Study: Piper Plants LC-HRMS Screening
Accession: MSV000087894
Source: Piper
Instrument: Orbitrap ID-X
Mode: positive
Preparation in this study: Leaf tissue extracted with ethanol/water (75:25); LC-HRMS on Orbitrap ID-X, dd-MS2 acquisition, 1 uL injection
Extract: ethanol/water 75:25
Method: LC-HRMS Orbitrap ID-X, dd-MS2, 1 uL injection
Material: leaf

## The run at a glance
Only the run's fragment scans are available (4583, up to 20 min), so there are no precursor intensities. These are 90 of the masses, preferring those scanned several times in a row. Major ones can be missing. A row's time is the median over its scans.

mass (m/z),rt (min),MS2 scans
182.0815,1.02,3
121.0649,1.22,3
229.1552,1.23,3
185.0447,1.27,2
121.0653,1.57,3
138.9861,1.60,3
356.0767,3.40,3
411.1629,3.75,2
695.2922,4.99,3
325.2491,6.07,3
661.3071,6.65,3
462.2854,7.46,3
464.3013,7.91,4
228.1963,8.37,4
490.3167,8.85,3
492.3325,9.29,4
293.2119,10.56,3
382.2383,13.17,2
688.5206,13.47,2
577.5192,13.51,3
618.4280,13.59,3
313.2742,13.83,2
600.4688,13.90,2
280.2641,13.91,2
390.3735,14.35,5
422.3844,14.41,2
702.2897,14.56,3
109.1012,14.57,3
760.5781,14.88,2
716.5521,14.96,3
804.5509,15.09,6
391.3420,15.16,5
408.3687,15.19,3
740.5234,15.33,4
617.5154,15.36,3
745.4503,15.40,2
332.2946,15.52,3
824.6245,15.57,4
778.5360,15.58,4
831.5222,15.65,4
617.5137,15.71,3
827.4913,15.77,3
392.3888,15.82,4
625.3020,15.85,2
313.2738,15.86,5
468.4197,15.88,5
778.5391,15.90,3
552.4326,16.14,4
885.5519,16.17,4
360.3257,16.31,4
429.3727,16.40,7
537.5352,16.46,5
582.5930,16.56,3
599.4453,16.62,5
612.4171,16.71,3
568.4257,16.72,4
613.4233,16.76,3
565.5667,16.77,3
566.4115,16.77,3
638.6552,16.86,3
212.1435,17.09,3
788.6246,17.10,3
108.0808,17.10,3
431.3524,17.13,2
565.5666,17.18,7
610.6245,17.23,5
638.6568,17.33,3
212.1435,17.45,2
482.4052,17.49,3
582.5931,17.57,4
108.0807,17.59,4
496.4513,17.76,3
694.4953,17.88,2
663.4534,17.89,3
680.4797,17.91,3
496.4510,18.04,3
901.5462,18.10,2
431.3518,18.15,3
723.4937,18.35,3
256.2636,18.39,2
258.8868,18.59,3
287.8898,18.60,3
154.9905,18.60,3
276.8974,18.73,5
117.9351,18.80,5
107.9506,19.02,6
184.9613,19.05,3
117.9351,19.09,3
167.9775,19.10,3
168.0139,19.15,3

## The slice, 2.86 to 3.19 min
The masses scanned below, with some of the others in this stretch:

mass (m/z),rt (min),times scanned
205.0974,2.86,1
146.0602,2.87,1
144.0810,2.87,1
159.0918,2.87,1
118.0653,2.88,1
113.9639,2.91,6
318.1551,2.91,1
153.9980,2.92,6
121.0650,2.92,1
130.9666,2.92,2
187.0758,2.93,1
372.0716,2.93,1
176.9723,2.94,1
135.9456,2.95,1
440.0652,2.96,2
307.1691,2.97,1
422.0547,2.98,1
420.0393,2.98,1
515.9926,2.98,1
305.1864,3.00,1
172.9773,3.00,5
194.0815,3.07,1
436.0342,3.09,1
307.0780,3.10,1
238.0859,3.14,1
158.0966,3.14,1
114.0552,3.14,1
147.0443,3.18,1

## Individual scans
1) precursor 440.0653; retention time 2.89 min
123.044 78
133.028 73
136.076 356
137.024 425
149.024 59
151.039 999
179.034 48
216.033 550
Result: Ion formula probably C18H18NO10S+. Another ion of the same compound would help confirm this.
Peak assignments:
  216.033: C8H10NO4S+
  179.034: C9H7O4+
  151.039: C8H7O3+
  149.024: C8H5O3+
  137.024: C7H5O3+
  136.076: C8H10NO+
  133.028: C8H5O2+
  123.044: C7H7O2+

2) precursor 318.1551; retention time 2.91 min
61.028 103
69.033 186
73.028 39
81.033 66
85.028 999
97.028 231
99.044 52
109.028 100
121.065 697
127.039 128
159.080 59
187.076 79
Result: Neutral formula C14H20O7 ([M+NH4]+); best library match Salidroside, SMILES OCC1OC(OCCc2ccc(O)cc2)C(O)C(O)C1O. Could also be 2-[4-(2-hydroxyethyl)phenoxy]-6-(hydroxymethyl)oxane-3,4,5-triol (OCCc1ccc(OC2OC(CO)C(O)C(O)C2O)cc1).
Peak assignments:
  187.076: C12H11O2+
  159.080: C11H11O+
  127.039: C6H7O3+
  121.065: C8H9O+
  109.028: C6H5O2+
  99.044: C5H7O2+
  97.028: C5H5O2+
  85.028: C4H5O2+
  81.033: C5H5O+
  73.028: C3H5O2+
  69.033: C4H5O+
  61.028: C2H5O2+

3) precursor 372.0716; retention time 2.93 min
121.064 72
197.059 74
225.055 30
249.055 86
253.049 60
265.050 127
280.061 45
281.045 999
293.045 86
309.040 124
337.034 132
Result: Ion formula probably C18H14NO8+.
Peak assignments:
  309.040: C17H9O6+ (CH5NO2 lost)
  293.045: C17H9O5+ (CH5NO3 lost)
  281.045: C16H9O5+ (C2H5NO3 lost)
  280.061: C16H10NO4+ (C2H4O4 lost)
  265.050: C16H9O4+
  253.049: C15H9O4+
  249.055: C16H9O3+
  197.059: C13H9O2+
  121.064: C8H9O+

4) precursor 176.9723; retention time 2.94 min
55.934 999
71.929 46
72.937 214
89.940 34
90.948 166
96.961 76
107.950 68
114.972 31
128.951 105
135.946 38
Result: Likely inorganic or metal-containing ion.

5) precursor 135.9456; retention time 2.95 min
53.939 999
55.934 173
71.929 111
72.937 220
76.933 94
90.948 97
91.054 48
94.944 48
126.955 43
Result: Likely inorganic or metal-containing ion.

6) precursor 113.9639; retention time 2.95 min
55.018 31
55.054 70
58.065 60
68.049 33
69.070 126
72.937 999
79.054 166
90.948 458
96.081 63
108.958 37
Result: Reads as iron adduct ion (FeC2H4NO+).

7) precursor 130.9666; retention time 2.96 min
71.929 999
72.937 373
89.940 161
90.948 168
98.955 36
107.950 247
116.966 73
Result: Likely inorganic or metal-containing ion.

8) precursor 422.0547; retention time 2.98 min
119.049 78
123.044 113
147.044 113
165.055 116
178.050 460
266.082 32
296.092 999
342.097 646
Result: Composition C18H16NO9S+; not identified further. Class: Carboxylic acids and derivatives.
Peak assignments:
  342.097: C18H16NO6+ (SO3 lost)
  296.092: C17H14NO4+
  178.050: C9H8NO3+
  165.055: C9H9O3+
  147.044: C9H7O2+
  123.044: C7H7O2+
  119.049: C8H7O+

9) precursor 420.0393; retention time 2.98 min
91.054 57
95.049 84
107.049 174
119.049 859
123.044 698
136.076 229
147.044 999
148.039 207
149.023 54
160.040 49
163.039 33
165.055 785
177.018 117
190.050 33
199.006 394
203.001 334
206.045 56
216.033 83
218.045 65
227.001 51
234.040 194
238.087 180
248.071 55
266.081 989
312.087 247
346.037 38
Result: Formula candidates: C18H14NO9S+, score 0.81. Under C18H14NO9S+: assigned ions: 312.087 C17H14NO5+, 266.081 C16H12NO3+, 248.071 C16H10NO2+, 238.087 C15H12NO2+, 234.040 C11H8NO5+, 227.001 C9H7O5S+, 218.045 C11H8NO4+, 206.045 C10H8NO4+, 203.001 C7H7O5S+, 199.006 C8H7O4S+, 177.018 C9H5O4+, 165.055 C9H9O3+, 160.040 C9H6NO2+, 149.023 C8H5O3+, 147.044 C9H7O2+, 123.044 C7H7O2+, 119.049 C8H7O+, 107.049 C7H7O+, 95.049 C6H7O+, 91.054 C7H7+.

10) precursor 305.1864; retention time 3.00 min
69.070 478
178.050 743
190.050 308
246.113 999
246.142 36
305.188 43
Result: Ion formula probably C17H25N2O3+.
Peak assignments:
  305.188: C17H25N2O3+ (precursor)
  246.113: C14H16NO3+ (C3H9N lost)
  190.050: C10H8NO3+
  178.050: C9H8NO3+
  69.070: C5H9+

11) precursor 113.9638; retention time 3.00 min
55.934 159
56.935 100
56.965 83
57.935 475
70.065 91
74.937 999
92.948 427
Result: Likely inorganic or metal-containing ion.

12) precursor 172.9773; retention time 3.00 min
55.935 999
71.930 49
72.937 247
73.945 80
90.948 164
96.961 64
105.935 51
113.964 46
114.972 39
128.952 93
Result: Likely inorganic or metal-containing ion.

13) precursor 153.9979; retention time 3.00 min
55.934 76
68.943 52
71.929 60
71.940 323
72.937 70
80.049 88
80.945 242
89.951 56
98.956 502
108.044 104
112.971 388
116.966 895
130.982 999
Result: Likely inorganic or metal-containing ion.

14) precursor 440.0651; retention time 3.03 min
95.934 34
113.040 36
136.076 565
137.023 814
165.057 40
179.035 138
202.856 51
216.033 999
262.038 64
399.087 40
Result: Ion formula probably C18H18NO10S+. Another ion of the same compound would help confirm this.
Peak assignments:
  262.038: C9H12NO6S+
  216.033: C8H10NO4S+
  179.035: C9H7O4+
  137.023: C7H5O3+
  136.076: C8H10NO+

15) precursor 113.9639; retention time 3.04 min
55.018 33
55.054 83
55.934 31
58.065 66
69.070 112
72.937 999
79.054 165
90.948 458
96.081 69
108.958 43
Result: Reads as iron adduct ion (FeC2H4NO+).

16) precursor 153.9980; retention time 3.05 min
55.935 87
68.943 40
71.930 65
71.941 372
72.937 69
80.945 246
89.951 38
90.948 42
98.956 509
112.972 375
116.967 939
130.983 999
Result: Likely inorganic or metal-containing ion.

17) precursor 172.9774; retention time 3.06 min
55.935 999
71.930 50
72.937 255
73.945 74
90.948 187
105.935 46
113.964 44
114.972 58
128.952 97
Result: Likely inorganic or metal-containing ion.

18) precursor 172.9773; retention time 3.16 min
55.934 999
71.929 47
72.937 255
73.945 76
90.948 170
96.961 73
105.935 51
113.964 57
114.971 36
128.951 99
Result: Likely inorganic or metal-containing ion.

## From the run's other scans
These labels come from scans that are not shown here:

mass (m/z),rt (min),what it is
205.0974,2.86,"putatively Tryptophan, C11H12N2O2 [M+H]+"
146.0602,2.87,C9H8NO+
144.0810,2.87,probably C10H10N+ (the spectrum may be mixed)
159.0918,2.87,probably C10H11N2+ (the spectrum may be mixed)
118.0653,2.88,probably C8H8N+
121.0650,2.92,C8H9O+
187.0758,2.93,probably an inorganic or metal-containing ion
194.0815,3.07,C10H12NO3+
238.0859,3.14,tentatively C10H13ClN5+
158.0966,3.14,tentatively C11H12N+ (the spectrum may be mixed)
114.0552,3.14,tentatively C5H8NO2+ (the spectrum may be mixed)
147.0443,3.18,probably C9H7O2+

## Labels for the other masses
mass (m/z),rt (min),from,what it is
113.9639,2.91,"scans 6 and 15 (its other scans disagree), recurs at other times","probably an iron adduct ion (perhaps background, or a peak's tail)"
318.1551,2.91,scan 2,"putatively Salidroside or an isomer, C14H20O7 [M+NH4]+"
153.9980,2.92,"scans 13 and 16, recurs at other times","probably an inorganic or metal-containing ion (perhaps background, or a peak's tail)"
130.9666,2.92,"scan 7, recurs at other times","probably an inorganic or metal-containing ion (perhaps background, or a peak's tail)"
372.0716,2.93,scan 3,tentatively C18H14NO8+
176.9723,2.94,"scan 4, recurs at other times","probably an inorganic or metal-containing ion (perhaps background, or a peak's tail)"
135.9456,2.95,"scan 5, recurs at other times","probably an inorganic or metal-containing ion (perhaps background, or a peak's tail)"
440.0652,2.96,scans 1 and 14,tentatively C18H18NO10S+
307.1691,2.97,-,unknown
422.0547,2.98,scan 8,C18H16NO9S+
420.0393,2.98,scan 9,unknown
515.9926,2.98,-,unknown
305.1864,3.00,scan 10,tentatively C17H25N2O3+
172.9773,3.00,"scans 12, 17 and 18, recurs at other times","probably an inorganic or metal-containing ion (perhaps background, or a peak's tail)"
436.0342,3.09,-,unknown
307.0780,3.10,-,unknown